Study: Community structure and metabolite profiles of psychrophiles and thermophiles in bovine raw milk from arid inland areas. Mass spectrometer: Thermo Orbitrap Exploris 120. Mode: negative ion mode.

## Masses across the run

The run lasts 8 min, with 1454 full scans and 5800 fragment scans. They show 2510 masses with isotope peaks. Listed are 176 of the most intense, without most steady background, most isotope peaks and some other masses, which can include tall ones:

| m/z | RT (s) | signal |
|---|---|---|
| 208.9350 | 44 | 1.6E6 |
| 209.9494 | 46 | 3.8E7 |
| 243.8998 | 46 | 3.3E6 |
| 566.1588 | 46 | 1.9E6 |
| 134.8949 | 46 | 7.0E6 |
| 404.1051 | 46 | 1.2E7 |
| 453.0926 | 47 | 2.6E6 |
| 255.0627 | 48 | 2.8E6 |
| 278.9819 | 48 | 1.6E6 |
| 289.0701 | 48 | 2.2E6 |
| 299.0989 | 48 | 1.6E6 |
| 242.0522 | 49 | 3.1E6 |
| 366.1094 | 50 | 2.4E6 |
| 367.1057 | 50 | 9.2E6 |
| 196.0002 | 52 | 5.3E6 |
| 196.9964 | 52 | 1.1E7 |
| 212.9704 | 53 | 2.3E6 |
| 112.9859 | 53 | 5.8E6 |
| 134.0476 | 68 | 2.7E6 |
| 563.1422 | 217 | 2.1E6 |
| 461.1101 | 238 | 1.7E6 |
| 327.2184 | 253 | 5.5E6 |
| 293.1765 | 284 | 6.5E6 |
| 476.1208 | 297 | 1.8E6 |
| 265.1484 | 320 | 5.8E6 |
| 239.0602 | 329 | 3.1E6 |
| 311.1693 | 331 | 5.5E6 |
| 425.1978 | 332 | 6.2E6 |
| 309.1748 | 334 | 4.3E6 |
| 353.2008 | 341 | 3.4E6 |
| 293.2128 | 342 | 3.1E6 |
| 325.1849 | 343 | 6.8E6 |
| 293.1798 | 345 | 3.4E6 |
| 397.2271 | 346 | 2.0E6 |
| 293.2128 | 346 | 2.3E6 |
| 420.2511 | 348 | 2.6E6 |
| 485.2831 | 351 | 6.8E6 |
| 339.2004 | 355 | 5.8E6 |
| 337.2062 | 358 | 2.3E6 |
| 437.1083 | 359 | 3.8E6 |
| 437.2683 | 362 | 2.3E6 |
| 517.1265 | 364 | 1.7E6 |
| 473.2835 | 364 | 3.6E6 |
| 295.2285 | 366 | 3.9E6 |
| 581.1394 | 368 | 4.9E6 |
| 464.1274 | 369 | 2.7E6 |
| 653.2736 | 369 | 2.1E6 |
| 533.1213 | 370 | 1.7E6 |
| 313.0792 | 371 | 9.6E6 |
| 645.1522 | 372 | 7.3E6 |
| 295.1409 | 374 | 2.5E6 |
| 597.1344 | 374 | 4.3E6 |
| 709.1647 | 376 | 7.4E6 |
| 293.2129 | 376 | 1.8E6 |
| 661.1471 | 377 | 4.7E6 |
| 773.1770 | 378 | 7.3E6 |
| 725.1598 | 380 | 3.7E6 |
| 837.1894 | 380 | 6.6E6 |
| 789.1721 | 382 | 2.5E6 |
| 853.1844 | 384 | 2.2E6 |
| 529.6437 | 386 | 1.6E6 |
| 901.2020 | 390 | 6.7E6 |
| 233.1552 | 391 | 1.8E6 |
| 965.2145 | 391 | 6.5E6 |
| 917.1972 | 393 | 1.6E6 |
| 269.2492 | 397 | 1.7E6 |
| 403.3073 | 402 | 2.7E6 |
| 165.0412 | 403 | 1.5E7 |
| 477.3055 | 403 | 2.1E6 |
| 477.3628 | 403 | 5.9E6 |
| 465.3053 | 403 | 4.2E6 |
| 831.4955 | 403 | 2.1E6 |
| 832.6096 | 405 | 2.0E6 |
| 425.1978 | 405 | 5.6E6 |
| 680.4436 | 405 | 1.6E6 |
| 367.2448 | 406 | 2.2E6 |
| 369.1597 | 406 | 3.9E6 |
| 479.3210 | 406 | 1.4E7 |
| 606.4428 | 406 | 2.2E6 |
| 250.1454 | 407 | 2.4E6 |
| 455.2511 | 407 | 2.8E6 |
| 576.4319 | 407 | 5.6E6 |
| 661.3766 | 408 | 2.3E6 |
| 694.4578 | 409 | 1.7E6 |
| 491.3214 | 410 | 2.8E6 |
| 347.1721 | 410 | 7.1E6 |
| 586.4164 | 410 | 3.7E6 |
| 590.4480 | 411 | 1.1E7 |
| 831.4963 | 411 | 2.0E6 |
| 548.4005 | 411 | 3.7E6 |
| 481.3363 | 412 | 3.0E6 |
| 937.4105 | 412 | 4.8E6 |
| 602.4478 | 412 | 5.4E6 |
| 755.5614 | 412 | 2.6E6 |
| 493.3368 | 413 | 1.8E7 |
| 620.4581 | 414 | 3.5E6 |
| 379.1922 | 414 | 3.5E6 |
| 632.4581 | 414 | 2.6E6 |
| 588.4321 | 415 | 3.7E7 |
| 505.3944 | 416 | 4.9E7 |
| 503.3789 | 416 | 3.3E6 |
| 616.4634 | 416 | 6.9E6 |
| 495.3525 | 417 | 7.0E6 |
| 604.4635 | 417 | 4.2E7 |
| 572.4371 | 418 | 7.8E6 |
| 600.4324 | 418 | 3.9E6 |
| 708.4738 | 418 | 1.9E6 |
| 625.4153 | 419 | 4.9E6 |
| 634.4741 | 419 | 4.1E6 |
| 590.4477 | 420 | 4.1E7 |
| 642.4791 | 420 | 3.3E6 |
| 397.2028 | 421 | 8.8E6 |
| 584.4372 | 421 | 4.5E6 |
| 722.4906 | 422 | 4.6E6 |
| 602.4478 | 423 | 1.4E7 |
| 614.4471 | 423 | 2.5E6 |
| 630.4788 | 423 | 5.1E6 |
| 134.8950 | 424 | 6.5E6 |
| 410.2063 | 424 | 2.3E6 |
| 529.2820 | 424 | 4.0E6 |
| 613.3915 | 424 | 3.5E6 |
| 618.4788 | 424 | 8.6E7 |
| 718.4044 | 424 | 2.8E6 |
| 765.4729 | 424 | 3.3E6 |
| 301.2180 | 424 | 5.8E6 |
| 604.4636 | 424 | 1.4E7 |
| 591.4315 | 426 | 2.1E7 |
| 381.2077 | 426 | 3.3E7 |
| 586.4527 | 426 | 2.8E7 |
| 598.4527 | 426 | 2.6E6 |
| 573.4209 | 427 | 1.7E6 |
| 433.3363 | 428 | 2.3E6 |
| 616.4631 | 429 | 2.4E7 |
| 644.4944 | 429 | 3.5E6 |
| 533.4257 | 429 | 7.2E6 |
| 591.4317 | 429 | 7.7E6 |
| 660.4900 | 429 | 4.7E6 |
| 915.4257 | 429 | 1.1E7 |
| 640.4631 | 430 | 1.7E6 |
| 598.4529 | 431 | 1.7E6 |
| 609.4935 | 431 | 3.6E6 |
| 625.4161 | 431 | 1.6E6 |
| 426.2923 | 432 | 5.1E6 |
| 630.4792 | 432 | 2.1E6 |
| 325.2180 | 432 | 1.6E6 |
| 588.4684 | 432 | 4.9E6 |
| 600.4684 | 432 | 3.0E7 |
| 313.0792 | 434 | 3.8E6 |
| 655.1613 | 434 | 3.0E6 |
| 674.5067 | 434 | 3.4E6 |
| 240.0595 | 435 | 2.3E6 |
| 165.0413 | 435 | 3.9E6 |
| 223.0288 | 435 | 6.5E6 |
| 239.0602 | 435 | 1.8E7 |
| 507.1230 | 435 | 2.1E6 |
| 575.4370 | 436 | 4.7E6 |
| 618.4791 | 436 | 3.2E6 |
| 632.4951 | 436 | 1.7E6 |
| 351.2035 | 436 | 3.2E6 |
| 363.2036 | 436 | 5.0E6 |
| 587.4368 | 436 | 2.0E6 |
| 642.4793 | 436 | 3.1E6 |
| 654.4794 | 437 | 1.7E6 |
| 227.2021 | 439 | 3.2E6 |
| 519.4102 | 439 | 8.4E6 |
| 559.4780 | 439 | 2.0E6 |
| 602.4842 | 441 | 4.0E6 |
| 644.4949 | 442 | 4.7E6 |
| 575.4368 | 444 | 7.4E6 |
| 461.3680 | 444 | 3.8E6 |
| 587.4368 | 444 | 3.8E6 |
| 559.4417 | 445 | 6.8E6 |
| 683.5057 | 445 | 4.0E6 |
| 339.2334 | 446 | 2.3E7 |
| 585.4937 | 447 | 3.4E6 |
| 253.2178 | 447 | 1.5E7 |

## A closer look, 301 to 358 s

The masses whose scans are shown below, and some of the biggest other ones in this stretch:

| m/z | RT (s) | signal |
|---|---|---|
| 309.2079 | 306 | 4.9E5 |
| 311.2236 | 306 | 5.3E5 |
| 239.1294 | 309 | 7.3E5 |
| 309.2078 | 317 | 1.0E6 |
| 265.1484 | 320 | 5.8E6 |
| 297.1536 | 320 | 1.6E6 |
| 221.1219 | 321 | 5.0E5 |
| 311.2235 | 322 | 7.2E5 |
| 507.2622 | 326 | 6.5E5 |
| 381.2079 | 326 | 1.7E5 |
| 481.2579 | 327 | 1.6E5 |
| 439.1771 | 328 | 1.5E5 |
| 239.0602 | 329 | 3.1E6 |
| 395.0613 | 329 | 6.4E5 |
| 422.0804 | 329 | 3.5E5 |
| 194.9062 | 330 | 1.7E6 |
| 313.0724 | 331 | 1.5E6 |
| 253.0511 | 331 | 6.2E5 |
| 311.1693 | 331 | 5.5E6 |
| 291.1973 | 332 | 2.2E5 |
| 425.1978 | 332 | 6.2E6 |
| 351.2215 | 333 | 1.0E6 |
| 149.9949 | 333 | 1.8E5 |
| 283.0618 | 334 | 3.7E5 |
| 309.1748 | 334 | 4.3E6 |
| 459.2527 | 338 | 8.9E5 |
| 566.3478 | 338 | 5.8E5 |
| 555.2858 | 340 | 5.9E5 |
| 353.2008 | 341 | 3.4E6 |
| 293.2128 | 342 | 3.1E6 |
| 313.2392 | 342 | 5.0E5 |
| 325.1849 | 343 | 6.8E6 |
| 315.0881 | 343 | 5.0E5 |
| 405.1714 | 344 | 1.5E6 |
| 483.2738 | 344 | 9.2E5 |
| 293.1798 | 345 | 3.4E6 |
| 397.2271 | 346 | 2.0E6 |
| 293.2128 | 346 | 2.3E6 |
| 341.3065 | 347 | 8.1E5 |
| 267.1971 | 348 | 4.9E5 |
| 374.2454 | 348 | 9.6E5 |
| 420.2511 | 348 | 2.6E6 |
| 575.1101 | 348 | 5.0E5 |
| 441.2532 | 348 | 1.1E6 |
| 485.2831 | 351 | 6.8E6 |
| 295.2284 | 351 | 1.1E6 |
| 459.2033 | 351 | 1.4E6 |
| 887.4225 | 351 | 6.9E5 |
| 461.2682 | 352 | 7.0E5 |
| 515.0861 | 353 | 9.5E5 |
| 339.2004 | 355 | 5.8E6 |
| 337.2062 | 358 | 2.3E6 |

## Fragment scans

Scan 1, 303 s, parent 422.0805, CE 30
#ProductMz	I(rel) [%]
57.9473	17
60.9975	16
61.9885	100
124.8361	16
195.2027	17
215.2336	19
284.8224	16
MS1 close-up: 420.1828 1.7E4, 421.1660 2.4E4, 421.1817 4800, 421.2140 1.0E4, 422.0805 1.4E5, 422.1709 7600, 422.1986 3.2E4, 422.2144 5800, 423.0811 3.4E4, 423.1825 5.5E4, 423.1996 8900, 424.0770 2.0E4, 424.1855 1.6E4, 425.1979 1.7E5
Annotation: Formula candidates: C19H15F3N3O3S-, score 0.95.

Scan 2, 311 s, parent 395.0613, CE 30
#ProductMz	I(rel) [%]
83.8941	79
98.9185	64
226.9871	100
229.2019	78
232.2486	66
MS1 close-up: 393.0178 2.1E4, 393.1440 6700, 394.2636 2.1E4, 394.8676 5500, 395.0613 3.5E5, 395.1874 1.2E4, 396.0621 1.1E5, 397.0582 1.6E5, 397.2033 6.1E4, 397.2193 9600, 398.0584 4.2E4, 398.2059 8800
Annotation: Likely inorganic or metal-containing ion. Estimated probability 0.65.

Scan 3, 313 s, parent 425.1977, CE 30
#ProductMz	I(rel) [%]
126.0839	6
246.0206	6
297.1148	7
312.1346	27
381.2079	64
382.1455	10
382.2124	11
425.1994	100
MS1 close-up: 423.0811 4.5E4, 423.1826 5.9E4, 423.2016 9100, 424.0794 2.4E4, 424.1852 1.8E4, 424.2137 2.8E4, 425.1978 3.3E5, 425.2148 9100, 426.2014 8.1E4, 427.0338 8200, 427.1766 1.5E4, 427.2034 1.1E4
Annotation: Best ion formula, uncertain: C25H29O6-. This scan alone may not settle the call. Estimated probability 0.87.
Candidates for C25H30O6 [M-H]-, with the chance of each: 9% Brasilianoid L, C=C1C2CC3(C)C(=C)C4(C(=O)OC(C)C4(O)C3=O)C2(C)CCC12C=CC(=O)OC2(C)C; 3% Isoaustinone, C=C1C2(C)CC3=C(C)C4(C=CC(=O)OC4(C)C)CCC3(C)C13C(=O)OC(C)C3(O)C2=O; 88% something else
Annotated peaks: 297.1148 C18H17O4- loss of C7H12O2; 381.2079 C24H29O4- loss of CO2; 425.1994 C25H29O6- (precursor)

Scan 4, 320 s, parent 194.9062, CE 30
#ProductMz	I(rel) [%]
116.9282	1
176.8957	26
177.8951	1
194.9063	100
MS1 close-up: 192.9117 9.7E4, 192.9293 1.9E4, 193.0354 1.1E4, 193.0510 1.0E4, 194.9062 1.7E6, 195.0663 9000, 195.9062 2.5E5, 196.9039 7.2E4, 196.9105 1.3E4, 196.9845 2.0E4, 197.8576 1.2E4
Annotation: Likely inorganic or metal-containing ion. Estimated probability 0.80.

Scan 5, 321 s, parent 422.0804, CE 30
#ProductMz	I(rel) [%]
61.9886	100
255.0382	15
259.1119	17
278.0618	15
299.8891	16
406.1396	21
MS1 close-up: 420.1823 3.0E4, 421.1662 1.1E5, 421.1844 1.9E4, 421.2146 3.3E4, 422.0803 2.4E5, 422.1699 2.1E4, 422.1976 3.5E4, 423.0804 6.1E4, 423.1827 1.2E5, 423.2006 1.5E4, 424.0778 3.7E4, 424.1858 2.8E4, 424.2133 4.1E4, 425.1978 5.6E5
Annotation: Formula candidates: C19H15F3N3O3S-, score 0.10.

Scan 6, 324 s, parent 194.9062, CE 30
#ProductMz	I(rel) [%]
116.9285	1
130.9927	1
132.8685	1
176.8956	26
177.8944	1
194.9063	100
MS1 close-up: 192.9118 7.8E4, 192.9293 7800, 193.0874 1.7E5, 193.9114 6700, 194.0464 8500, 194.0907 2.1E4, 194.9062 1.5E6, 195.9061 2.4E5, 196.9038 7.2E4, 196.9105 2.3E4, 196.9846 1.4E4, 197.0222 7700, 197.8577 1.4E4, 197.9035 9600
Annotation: Likely inorganic or metal-containing ion. Estimated probability 0.80.

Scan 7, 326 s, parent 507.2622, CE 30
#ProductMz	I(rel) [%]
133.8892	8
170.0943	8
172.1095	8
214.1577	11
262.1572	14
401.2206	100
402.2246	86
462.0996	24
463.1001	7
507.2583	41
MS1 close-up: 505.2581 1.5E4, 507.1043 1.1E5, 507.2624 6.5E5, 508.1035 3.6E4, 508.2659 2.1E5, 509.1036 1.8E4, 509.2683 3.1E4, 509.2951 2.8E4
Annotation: No annotation.

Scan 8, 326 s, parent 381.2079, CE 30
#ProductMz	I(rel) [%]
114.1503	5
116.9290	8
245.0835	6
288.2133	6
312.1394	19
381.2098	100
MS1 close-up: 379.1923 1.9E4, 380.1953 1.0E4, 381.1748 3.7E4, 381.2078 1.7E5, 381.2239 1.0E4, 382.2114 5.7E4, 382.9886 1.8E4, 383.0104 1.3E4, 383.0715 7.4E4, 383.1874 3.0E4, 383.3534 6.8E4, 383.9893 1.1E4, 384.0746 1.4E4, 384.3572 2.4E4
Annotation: Best ion formula, uncertain: C24H29O4-.

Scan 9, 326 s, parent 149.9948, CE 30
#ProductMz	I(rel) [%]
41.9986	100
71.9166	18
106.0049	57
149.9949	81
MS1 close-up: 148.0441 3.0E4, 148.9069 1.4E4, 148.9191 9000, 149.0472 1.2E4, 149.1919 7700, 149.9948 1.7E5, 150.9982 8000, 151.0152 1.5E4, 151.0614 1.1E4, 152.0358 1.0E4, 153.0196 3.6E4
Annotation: Best ion formula, uncertain: C5N3O3-.

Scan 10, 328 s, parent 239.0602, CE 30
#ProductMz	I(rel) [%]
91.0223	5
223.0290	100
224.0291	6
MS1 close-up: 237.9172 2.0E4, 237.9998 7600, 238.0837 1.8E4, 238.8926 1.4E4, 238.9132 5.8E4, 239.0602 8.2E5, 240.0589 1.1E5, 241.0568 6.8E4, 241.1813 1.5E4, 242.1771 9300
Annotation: Formula candidates: C8H15O6S-, score 0.76. The first would be C8H16O6S as [M-H]-. Assuming C8H15O6S-: assigned ions: 223.0290 C7H11O6S-, 91.0223 C3H7OS-.

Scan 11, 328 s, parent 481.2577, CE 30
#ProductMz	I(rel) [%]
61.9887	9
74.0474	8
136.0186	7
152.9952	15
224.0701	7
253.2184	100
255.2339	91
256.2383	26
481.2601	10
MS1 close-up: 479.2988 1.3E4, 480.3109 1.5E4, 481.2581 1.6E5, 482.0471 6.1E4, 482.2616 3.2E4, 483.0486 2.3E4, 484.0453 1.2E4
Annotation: A weak lead: LPG 16:1, C22H43O9P, [M-H]-. Estimated probability 0.67.
Annotated peaks: 253.2184 C16H29O2-; 255.2339 C16H31O2-; 481.2601 C22H42O9P- (precursor)

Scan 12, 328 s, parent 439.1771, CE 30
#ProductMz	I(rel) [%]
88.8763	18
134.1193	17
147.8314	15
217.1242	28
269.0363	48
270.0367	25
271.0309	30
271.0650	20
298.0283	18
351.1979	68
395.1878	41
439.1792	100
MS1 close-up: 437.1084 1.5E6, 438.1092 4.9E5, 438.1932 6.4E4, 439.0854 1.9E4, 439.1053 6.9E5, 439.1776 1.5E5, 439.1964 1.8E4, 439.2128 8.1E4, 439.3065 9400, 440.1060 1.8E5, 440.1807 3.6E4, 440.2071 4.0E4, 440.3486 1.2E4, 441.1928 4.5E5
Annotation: Best ion formula, uncertain: C25H27O7-. The spectrum may be mixed.

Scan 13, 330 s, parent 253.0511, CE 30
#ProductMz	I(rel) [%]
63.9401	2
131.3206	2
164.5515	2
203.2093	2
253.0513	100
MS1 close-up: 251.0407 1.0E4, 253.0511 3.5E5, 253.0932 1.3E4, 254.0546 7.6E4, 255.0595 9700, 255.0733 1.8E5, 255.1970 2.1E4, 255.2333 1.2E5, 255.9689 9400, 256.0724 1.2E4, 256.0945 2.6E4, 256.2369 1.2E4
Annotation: The ion is C15H9O4-. This ion alone may not settle the call.

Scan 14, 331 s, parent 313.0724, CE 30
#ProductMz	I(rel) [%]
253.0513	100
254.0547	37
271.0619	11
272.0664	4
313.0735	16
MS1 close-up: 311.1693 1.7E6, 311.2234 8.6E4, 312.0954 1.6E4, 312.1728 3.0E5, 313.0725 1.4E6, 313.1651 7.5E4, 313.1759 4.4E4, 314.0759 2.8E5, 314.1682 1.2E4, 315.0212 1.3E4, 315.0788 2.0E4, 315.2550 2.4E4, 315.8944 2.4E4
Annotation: The ion is C17H13O6-. Estimated probability 1.00.
Annotated peaks: 253.0513 C15H9O4- loss of C2H4O2; 271.0619 C15H11O5- loss of C2H2O; 313.0735 C17H13O6- (precursor)

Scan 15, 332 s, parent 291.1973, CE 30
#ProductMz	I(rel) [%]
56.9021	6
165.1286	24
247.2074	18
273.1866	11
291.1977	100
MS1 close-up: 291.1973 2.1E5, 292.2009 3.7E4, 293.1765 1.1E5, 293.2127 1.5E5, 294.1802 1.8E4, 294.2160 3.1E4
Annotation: C18H27O3-; most likely C18H28O3 as [M-H]-. No structure assigned. Estimated probability 0.97.
Candidates for C18H28O3 [M-H]-, with the chance of each: 28% 8-[3-oxo-2-[(E)-pent-2-enyl]cyclopenten-1-yl]octanoic acid, CCC=CCC1=C(CCCCCCCC(=O)O)CCC1=O; 12% 10-OPDA, CCC=CCC1C=CC(=O)C1CCCCCCCC(=O)O; 4% CCCCC=CC1CCC(=O)C1CC=CCCCC(=O)O; 56% something else
Annotated peaks: 165.1286 C11H17O- loss of C7H10O2; 247.2074 C17H27O- loss of CO2; 273.1866 C18H25O2- loss of H2O; 291.1977 C18H27O3- (precursor)

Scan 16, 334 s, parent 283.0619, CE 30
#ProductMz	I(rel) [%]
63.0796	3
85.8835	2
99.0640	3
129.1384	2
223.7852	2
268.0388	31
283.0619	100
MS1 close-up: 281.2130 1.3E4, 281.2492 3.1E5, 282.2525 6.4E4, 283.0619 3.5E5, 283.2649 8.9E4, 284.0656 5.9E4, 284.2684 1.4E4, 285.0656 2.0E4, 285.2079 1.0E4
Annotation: [M-H]- of C16H12O5; a weak lead is Acacetin, COc1ccc(-c2cc(=O)c3c(O)cc(O)cc3o2)cc1 or something close to it. Estimated probability 0.56.
Annotated peaks: 268.0388 C15H8O5-•; 283.0619 C16H11O5- (precursor)

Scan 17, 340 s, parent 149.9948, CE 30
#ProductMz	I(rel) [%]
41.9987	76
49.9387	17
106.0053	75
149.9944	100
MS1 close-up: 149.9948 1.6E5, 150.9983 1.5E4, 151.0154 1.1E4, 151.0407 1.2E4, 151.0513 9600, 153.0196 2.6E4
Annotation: Best ion formula, uncertain: C5N3O3-.

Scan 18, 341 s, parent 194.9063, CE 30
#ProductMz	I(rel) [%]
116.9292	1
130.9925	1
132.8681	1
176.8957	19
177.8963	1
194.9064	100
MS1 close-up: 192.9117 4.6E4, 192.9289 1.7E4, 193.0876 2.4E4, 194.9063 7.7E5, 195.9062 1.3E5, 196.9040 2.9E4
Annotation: Likely inorganic or metal-containing ion. Estimated probability 0.80.

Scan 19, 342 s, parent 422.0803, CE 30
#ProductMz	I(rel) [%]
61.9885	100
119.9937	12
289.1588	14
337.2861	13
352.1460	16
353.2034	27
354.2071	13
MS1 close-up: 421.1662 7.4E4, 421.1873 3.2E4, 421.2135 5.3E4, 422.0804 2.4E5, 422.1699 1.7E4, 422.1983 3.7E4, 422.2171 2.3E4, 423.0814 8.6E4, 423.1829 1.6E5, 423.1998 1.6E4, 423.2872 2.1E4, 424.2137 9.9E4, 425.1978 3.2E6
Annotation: Not annotated.

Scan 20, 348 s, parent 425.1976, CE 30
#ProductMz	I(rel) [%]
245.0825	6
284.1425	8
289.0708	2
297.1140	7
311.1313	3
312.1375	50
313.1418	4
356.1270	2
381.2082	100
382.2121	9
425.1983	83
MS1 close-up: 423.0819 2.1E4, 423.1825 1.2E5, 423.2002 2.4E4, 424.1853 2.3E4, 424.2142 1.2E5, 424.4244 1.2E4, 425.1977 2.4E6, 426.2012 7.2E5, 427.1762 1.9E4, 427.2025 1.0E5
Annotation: C25H29O6-; most likely C25H30O6 as [M-H]-. No structure assigned. Estimated probability 0.98.
Annotated peaks: 245.0825 C14H13O4- loss of C11H16O2; 297.1140 C18H17O4- loss of C7H12O2; 312.1375 C19H20O4-•; 381.2082 C24H29O4- loss of CO2; 425.1983 C25H29O6- (precursor)

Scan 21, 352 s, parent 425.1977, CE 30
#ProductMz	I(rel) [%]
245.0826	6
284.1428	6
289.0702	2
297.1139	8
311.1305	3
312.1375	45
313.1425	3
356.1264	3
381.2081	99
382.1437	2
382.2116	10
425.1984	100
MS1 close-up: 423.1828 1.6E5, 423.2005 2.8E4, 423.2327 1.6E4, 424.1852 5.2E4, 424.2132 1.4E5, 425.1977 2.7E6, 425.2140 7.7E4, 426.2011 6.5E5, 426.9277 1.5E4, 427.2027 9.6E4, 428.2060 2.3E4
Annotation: C25H29O6-; most likely C25H30O6 as [M-H]-. No structure assigned. Estimated probability 0.98.
Annotated peaks: 245.0826 C14H13O4- loss of C11H16O2; 297.1139 C18H17O4- loss of C7H12O2; 312.1375 C19H20O4-•; 381.2081 C24H29O4- loss of CO2; 425.1984 C25H29O6- (precursor)

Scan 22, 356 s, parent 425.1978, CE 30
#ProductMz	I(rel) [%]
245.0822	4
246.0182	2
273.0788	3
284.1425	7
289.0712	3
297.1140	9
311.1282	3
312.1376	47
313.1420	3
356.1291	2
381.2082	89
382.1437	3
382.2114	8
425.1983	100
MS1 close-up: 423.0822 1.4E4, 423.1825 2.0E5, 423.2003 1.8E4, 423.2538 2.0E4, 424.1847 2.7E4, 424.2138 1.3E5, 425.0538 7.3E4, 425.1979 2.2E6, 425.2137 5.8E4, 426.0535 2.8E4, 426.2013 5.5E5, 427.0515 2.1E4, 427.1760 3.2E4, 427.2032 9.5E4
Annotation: C25H29O6-; most likely C25H30O6 as [M-H]-. No structure assigned. Estimated probability 0.98.
Annotated peaks: 245.0822 C14H13O4- loss of C11H16O2; 297.1140 C18H17O4- loss of C7H12O2; 312.1376 C19H20O4-•; 381.2082 C24H29O4- loss of CO2; 425.1983 C25H29O6- (precursor)

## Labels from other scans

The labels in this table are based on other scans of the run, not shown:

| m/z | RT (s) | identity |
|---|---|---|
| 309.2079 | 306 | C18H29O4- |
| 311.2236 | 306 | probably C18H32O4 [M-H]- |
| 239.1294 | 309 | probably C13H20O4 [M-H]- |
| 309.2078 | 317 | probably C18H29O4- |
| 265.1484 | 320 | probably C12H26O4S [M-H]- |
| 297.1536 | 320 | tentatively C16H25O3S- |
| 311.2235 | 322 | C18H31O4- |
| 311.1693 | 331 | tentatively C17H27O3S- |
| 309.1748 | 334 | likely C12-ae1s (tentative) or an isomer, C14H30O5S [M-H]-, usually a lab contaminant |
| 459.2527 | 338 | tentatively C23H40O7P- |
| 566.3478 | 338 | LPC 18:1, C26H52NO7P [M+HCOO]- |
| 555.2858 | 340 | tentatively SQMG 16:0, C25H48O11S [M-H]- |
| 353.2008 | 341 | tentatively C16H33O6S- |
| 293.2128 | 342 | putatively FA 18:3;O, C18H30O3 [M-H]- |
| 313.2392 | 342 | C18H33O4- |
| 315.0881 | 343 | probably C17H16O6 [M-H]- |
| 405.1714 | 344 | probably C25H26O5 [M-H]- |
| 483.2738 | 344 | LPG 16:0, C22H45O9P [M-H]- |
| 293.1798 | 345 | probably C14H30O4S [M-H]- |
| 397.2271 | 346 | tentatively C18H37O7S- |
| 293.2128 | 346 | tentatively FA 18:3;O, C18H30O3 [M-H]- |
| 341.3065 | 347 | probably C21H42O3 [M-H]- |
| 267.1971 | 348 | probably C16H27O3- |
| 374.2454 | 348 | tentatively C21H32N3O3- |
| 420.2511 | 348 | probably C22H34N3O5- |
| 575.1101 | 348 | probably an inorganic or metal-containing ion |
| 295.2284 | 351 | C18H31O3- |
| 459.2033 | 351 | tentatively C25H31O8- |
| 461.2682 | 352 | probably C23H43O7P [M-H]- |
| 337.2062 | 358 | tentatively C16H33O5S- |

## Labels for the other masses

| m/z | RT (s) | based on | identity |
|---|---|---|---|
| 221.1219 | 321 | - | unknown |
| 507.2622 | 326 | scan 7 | unknown |
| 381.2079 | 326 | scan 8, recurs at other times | tentatively C24H29O4- (perhaps background, or a peak's tail) |
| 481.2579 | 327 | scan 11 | tentatively LPG 16:1, C22H43O9P [M-H]- |
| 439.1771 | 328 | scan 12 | tentatively C25H27O7- (the spectrum may be mixed) |
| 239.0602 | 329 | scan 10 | unknown |
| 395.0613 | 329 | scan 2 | probably an inorganic or metal-containing ion |
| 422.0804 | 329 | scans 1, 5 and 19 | unknown |
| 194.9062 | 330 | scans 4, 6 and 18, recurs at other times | probably an inorganic or metal-containing ion (perhaps background, or a peak's tail) |
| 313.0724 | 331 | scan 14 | C17H13O6- |
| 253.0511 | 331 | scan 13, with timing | C15H9O4-, probably an in-source fragment of the molecule that gives 313.0724 (C17H13O6-) |
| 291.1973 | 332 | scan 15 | probably C18H28O3 [M-H]- |
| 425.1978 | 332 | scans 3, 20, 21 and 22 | probably C25H30O6 [M-H]- |
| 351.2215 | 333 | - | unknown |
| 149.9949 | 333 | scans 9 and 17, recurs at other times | tentatively C5N3O3- (perhaps background, or a peak's tail) |
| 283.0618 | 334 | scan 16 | tentatively Acacetin or an isomer, C16H12O5 [M-H]- |
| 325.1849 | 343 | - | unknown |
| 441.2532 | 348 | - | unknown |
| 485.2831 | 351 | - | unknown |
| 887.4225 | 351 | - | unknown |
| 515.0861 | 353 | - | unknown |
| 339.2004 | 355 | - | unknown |